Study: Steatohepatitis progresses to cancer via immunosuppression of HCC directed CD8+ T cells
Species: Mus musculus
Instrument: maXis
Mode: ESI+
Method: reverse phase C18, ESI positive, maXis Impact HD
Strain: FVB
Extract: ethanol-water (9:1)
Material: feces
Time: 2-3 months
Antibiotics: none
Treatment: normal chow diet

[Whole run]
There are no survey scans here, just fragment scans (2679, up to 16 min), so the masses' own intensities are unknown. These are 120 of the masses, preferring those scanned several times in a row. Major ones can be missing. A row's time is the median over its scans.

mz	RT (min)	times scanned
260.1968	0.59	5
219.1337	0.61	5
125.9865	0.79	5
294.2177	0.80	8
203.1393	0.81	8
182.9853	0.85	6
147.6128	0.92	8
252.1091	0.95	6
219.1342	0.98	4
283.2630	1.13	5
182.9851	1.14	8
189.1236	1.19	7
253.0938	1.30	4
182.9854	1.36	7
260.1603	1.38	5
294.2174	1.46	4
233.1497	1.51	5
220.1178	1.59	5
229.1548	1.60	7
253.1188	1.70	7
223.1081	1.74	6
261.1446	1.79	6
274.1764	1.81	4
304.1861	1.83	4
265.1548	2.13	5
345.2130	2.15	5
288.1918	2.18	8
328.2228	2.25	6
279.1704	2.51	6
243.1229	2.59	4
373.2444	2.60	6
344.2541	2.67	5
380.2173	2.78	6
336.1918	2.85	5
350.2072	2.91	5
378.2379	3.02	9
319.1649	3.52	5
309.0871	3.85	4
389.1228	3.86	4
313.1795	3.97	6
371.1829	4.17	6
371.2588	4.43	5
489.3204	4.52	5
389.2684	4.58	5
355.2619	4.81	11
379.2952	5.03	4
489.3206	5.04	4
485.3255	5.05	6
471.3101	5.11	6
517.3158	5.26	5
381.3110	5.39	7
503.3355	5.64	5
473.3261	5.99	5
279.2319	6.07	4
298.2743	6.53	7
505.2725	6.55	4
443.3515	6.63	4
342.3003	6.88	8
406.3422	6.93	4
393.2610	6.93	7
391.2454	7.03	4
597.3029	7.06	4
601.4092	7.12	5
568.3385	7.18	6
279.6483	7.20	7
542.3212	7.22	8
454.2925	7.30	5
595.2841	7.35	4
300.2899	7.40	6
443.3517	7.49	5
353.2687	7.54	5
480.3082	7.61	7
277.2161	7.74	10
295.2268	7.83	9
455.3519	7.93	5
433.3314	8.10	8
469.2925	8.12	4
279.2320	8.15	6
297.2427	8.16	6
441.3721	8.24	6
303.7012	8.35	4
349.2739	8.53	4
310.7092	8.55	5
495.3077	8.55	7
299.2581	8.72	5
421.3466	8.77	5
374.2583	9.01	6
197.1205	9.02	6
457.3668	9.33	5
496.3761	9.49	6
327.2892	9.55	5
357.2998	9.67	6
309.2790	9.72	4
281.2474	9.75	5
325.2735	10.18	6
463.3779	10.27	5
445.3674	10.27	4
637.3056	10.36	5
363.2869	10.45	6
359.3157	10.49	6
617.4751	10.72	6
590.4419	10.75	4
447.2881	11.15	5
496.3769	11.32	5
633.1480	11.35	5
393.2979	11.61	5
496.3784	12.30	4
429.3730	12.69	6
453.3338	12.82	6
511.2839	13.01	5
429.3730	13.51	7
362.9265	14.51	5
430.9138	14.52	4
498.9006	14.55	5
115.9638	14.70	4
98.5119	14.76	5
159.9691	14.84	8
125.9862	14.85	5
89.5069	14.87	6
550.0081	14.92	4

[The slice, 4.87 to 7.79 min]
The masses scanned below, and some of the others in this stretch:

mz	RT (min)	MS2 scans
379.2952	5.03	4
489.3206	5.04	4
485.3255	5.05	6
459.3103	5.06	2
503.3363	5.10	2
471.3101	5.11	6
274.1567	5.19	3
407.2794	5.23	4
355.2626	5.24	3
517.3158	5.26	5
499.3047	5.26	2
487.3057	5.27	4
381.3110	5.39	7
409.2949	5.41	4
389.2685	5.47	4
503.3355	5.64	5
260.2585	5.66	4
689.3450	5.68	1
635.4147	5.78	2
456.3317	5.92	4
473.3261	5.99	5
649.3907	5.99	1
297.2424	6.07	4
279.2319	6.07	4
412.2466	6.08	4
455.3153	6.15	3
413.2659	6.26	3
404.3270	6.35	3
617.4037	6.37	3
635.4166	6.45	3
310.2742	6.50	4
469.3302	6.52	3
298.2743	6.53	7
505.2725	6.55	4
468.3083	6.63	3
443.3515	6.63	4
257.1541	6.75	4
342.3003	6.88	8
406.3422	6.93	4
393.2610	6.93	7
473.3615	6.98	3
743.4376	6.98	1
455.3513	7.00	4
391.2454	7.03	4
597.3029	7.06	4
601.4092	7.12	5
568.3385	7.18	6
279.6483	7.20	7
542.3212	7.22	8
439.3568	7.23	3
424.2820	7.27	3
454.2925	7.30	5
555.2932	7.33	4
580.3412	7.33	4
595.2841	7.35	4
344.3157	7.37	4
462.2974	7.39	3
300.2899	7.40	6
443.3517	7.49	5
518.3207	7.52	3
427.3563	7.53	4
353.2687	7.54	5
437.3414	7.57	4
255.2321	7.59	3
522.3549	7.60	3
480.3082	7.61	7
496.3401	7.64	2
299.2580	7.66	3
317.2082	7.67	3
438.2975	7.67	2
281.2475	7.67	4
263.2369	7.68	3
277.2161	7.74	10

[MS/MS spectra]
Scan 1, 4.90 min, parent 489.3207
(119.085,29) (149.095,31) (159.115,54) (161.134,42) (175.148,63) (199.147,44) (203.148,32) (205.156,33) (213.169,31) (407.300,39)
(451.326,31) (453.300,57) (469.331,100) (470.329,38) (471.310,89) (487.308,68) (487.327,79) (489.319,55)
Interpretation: Tentative composition C29H45O6+.

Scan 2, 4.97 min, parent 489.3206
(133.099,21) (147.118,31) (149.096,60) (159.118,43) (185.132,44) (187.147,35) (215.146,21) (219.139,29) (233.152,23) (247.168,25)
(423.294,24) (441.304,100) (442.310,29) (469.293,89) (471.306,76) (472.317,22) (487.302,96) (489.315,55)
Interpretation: Low-mass fragments fit 149.096 C10H13O+. No formula scored well. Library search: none.

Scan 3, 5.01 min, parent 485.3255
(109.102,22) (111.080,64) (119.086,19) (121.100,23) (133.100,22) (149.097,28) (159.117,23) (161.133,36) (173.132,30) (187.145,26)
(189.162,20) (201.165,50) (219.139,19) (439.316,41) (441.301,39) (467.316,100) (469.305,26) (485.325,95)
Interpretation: The ion is C30H45O5+. This scan alone may not settle the call.

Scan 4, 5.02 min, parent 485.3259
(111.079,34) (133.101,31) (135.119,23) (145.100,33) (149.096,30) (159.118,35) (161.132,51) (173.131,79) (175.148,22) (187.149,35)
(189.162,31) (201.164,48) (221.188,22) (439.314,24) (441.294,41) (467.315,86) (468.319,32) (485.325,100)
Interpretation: The ion is C30H45O5+. This scan alone may not settle the call.
Peak formulas, by exact mass:
- 111.079: C7H11O+
- 133.101: C10H13+
- 145.100: C11H13+
- 149.096: C10H13O+
- 161.132: C12H17+
- 175.148: C13H19+
- 187.149: C14H19+
- 201.164: C15H21+
- 467.315: C30H43O4+
- 485.325: C30H45O5+ precursor

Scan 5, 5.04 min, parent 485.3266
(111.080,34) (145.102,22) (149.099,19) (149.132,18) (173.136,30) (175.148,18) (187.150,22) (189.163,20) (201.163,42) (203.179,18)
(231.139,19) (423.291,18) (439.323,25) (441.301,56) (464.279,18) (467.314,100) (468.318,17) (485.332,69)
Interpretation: Precursor loses H2O to 467.314. Low-mass fragments fit 149.132 C11H17+, 111.080 C7H11O+. No formula scored well. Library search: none.

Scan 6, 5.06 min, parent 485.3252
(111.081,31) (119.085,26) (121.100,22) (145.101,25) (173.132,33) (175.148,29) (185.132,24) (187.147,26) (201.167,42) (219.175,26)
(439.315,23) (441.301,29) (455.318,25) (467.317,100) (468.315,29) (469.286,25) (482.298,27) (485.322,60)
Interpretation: Low-mass fragments fit 173.132 C13H17+, 145.101 C11H13+, 119.085 C9H11+, 111.081 C7H11O+. No formula scored well. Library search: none.

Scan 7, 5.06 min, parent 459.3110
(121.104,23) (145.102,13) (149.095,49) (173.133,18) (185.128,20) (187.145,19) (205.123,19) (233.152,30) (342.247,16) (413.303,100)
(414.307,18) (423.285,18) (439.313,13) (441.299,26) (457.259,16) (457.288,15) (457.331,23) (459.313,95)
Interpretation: Precursor loses H2O to 441.299. Low-mass fragments fit 173.133 C13H17+. No formula scored well. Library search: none.

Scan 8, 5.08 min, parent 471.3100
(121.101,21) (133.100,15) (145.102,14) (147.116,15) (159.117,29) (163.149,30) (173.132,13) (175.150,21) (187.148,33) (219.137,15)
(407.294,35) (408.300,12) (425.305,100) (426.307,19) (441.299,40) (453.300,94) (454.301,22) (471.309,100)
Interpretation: Likely formula C29H42O5 ([M+H]+, ion C29H43O5+).
Peak formulas, by exact mass:
- 121.101: C9H13+
- 145.102: C11H13+
- 147.116: C11H15+
- 159.117: C12H15+
- 173.132: C13H17+
- 187.148: C14H19+
- 219.137: C14H19O2+
- 407.294: C28H39O2+
- 425.305: C28H41O3+
- 441.299: C28H41O4+
- 453.300: C29H41O4+

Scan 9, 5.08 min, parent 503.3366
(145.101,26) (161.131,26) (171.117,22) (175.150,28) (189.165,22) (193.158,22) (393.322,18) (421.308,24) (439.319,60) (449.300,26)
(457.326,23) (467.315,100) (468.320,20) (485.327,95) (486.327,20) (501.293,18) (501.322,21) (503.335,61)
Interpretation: The ion is C30H47O6+.

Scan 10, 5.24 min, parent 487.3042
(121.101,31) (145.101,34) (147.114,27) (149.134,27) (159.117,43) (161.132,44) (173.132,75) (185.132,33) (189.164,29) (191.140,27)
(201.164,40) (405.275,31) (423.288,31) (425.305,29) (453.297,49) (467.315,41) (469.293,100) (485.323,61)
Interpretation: Tentative composition C29H43O6+.
Peak formulas, by exact mass:
- 121.101: C9H13+
- 145.101: C11H13+
- 159.117: C12H15+
- 161.132: C12H17+
- 173.132: C13H17+
- 185.132: C14H17+
- 189.164: C14H21+
- 201.164: C15H21+
- 423.288: C28H39O3+
- 425.305: C28H41O3+
- 469.293: C29H41O5+

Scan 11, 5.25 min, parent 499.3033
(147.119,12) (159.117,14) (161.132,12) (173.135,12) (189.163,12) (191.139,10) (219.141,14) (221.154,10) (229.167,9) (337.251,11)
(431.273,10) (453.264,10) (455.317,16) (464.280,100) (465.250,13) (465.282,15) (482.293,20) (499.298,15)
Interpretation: Tentative composition C30H43O6+. This scan alone may not settle the call. Some main peaks are unassigned, so the spectrum may be mixed.

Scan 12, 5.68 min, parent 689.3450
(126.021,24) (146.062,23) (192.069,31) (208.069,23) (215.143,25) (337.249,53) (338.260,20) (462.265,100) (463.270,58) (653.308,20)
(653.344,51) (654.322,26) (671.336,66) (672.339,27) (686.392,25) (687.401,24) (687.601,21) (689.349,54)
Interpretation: No formula scored well. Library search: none.

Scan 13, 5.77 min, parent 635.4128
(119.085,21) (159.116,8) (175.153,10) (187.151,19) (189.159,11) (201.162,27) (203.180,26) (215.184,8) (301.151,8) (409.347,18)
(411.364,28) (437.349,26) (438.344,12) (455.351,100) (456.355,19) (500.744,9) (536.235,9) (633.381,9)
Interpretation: Tentative composition C36H59O9+.
Ranked candidates for C36H58O9 [M+H]+:
- 0.10 Hederoside B, CC1(C)CCC2(C(=O)O)CCC3(C)C(=CCC4C5(C)CCC(OC6OC(CO)C(O)C(O)C6O)C(C)(CO)C5CCC43C)C2C1
- 0.90 not listed
Peak formulas, by exact mass:
- 119.085: C9H11+
- 159.116: C12H15+
- 203.180: C15H23+
- 409.347: C29H45O+
- 437.349: C23H49O7+
- 455.351: C30H47O3+

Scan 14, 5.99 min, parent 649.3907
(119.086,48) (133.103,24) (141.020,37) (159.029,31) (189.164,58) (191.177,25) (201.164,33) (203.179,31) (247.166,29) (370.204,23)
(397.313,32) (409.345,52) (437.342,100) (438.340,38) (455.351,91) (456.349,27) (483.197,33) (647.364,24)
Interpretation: Tentative composition C36H57O10+. This scan alone may not settle the call.

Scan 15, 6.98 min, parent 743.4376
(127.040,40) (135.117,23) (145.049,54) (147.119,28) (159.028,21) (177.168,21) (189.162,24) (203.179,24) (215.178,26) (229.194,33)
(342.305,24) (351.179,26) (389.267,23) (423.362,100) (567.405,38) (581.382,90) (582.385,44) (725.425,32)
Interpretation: Tentative composition C42H63O11+.
Peak formulas, by exact mass:
- 135.117: C10H15+
- 145.049: C6H9O4+
- 159.028: C6H7O5+
- 203.179: C15H23+
- 215.178: C16H23+
- 229.194: C17H25+
- 351.179: C19H27O6+
- 389.267: C24H37O4+
- 423.362: C30H47O+
- 567.405: C36H55O5+
- 581.382: C36H53O6+
- 725.425: C42H61O10+

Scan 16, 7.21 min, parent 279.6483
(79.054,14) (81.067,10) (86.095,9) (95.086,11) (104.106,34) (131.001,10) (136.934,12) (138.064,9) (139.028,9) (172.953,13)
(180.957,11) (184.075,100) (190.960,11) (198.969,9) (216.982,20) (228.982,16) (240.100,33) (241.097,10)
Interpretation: Low-mass fragments fit 79.054 C6H7+. No formula scored well. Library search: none.

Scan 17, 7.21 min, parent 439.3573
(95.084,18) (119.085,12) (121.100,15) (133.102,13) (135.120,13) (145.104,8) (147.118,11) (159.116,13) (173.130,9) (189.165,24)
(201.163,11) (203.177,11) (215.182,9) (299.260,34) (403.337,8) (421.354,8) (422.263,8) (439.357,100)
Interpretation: The ion is C30H47O2+.

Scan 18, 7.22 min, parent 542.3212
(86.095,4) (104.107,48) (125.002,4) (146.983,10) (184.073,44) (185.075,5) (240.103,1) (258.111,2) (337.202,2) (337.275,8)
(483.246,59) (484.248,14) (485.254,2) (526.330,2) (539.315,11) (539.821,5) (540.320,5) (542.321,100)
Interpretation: Probably LPC 18:2, C26H50NO7P, as [M+Na]+.
Peak formulas, by exact mass:
- 86.095: C5H12N+
- 104.107: C5H14NO+
- 337.275: C21H37O3+
- 483.246: C23H41NaO7P+
- 542.321: C26H50NNaO7P+ precursor

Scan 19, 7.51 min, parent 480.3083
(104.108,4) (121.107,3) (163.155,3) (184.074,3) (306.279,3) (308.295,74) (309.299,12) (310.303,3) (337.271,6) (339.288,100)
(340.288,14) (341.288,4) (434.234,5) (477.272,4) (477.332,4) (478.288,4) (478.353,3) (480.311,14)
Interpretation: Level 3: LPE 18:1 | C23H46NO7P | [M+H]+.
Peak formulas, by exact mass:
- 308.295: C20H38NO+
- 339.288: C21H39O3+
- 480.311: C23H47NO7P+ precursor

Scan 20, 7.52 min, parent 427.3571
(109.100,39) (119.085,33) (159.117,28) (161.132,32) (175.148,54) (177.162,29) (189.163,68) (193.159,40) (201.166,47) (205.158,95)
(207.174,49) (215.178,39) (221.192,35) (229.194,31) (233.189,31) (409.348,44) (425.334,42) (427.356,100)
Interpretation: The ion is C29H47O2+. Class: Prenol lipids.
Peak formulas, by exact mass:
- 109.100: C8H13+
- 119.085: C9H11+
- 159.117: C12H15+
- 161.132: C12H17+
- 175.148: C13H19+
- 189.163: C14H21+
- 193.159: C13H21O+
- 205.158: C14H21O+
- 207.174: C14H23O+
- 229.194: C17H25+
- 233.189: C16H25O+
- 409.348: C29H45O+
- 427.356: C29H47O2+ precursor

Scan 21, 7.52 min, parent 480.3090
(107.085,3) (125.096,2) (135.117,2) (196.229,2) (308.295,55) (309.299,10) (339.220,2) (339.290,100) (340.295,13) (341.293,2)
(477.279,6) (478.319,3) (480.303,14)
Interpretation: Lipid: LPE 18:1 (C23H46NO7P, [M+H]+). The chain is known only by its carbons and double bonds.
Peak formulas, by exact mass:
- 308.295: C20H38NO+
- 339.290: C21H39O3+
- 480.303: C23H47NO7P+ precursor

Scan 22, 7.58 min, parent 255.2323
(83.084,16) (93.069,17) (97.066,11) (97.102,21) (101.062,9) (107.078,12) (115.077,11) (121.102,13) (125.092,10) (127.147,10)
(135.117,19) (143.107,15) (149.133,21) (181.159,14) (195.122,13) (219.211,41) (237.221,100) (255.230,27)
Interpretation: The ion is C16H31O2+.
Peak formulas, by exact mass:
- 93.069: C7H9+
- 97.102: C7H13+
- 127.147: C9H19+
- 135.117: C10H15+
- 143.107: C8H15O2+
- 181.159: C12H21O+
- 219.211: C16H27+
- 237.221: C16H29O+
- 255.230: C16H31O2+ precursor

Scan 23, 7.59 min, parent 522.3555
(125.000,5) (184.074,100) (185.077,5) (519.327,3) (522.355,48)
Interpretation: The ion is C26H53NO7P+. Class: Glycerophospholipids.
Peak formulas, by exact mass:
- 125.000: C2H6O4P+
- 184.074: C5H15NO4P+
- 522.355: C26H53NO7P+ precursor

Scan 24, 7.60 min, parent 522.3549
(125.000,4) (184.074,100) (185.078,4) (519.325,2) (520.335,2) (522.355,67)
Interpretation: The ion is C26H53NO7P+. Class: Glycerophospholipids.
Peak formulas, by exact mass:
- 184.074: C5H15NO4P+
- 522.355: C26H53NO7P+ precursor

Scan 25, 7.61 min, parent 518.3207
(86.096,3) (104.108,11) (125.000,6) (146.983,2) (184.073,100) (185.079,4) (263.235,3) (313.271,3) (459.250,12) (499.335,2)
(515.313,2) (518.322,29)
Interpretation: The ion is C24H50NNaO7P+. Class: Glycerophospholipids.
Peak formulas, by exact mass:
- 104.108: C5H14NO+
- 518.322: C24H50NNaO7P+ precursor

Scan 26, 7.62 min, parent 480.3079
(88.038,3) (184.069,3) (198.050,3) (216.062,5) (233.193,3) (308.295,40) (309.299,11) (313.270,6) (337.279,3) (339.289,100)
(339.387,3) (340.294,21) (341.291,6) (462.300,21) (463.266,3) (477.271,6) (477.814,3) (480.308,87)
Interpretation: Fragments are those of a lysophosphatidylethanolamine. Mass fits LPE 18:1, C23H46NO7P, as [M+H]+.
Peak formulas, by exact mass:
- 216.062: C5H15NO6P+
- 308.295: C20H38NO+
- 339.289: C21H39O3+
- 480.308: C23H47NO7P+ precursor

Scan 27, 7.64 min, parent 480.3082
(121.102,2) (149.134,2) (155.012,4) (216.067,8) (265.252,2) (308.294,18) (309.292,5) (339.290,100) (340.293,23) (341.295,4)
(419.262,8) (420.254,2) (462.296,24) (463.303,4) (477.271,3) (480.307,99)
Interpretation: lysophosphatidylethanolamine; LPE 18:1; C23H46NO7P; [M+H]+.
Peak formulas, by exact mass:
- 308.294: C20H38NO+
- 339.290: C21H39O3+
- 462.296: C23H45NO6P+
- 480.307: C23H47NO7P+ precursor

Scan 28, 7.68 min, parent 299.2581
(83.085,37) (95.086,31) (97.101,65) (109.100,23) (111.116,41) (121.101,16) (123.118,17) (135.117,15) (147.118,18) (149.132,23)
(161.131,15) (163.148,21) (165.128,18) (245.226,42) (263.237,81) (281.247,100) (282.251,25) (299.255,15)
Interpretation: The ion is C18H35O3+.
Peak formulas, by exact mass:
- 83.085: C6H11+
- 95.086: C7H11+
- 97.101: C7H13+
- 111.116: C8H15+
- 121.101: C9H13+
- 135.117: C10H15+
- 149.132: C11H17+
- 163.148: C12H19+
- 245.226: C18H29+
- 263.237: C18H31O+
- 281.247: C18H33O2+
- 299.255: C18H35O3+ precursor

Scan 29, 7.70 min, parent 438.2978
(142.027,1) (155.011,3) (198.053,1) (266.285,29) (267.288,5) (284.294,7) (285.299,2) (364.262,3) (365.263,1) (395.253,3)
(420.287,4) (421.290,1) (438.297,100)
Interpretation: [M+H]+ of C21H44NO6P. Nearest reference: LPE O-16:1; the fit is partial. Belongs to ether lysophosphatidylethanolamine.
Peak formulas, by exact mass:
- 142.027: C2H9NO4P+
- 155.011: C3H8O5P+
- 198.053: C5H13NO5P+
- 266.285: C18H36N+
- 284.294: C18H38NO+
- 364.262: C18H39NO4P+
- 420.287: C21H43NO5P+
- 438.297: C21H45NO6P+ precursor

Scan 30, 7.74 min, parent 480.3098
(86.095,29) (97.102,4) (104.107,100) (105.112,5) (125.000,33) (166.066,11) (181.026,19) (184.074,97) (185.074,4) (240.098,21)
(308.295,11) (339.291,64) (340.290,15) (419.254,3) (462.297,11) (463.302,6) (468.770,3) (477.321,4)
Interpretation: The ion is C23H47NO7P+. Class: Glycerophospholipids.
Peak formulas, by exact mass:
- 86.095: C5H12N+
- 104.107: C5H14NO+
- 125.000: C2H6O4P+
- 181.026: C5H10O5P+
- 184.074: C5H15NO4P+
- 240.098: C8H19NO5P+
- 308.295: C20H38NO+
- 462.297: C23H45NO6P+

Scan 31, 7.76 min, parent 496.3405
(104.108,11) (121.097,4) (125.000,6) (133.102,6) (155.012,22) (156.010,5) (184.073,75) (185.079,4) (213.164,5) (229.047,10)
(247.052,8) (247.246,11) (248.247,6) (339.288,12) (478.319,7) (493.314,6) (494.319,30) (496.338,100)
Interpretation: Level 3: LPC 16:0 | C24H50NO7P | [M+H]+.
Peak formulas, by exact mass:
- 125.000: C2H6O4P+
- 184.073: C5H15NO4P+
- 213.164: C16H21+
- 229.047: C6H14O7P+
- 339.288: C21H39O3+
- 496.338: C24H51NO7P+ precursor

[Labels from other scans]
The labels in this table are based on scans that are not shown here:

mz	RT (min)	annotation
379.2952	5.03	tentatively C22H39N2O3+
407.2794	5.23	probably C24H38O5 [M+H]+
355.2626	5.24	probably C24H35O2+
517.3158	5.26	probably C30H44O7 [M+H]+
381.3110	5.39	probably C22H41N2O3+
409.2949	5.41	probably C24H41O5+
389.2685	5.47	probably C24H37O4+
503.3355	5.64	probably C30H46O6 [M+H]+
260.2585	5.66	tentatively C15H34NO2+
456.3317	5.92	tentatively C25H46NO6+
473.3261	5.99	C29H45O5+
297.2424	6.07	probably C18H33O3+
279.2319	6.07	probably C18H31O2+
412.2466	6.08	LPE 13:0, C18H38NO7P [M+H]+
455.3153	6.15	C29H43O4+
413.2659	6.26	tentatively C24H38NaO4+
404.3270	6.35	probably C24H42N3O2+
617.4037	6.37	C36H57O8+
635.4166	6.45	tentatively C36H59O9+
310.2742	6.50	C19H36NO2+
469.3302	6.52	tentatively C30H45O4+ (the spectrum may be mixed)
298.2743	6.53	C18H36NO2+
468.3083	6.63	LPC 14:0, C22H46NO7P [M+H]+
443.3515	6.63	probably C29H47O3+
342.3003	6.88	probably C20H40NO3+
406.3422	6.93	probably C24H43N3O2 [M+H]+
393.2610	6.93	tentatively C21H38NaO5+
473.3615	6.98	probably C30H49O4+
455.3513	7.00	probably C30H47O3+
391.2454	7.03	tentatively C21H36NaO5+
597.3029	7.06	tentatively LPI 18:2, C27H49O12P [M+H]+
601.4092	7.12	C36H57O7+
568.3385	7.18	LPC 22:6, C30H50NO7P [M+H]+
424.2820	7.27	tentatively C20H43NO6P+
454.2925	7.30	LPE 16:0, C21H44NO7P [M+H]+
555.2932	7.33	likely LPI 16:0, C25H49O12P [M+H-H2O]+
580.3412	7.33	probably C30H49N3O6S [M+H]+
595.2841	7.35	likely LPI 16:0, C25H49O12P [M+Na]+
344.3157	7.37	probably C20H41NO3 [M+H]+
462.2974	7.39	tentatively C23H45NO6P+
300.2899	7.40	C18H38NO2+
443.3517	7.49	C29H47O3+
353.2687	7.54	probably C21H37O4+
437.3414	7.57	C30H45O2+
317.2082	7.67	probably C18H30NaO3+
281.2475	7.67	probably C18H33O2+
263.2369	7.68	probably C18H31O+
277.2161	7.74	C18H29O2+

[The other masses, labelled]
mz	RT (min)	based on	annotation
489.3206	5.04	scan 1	tentatively C29H45O6+
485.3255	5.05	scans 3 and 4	probably C30H45O5+
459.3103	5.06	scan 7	not assigned
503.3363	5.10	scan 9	probably C30H47O6+
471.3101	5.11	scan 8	probably C29H42O5 [M+H]+
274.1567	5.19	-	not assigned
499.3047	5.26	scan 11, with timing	probably [M+H-H2O]+ of the molecule that gives 517.3158 (C30H44O7)
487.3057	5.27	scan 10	tentatively C29H43O6+
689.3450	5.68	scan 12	not assigned
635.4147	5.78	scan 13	tentatively C36H59O9+
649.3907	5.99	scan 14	tentatively C36H57O10+
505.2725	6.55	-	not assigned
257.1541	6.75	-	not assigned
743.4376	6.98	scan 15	tentatively C42H63O11+
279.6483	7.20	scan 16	not assigned
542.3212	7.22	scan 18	likely LPC 18:2, C26H50NO7P [M+Na]+
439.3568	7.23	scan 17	probably C30H47O2+
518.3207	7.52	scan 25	C24H50NNaO7P+
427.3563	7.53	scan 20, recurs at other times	C29H47O2+ (perhaps background, or a peak's tail)
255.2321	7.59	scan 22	C16H31O2+
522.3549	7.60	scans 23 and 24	C26H53NO7P+
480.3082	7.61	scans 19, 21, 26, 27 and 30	LPE 18:1, C23H46NO7P [M+H]+
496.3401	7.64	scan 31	LPC 16:0, C24H50NO7P [M+H]+
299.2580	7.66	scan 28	C18H35O3+
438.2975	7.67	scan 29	tentatively LPE O-16:1 or an isomer, C21H44NO6P [M+H]+

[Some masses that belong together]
- At 5.26 min, 2 masses probably come from one molecule, C30H44O7: 517.3158 [M+H]+ and 499.3047 [M+H-H2O]+.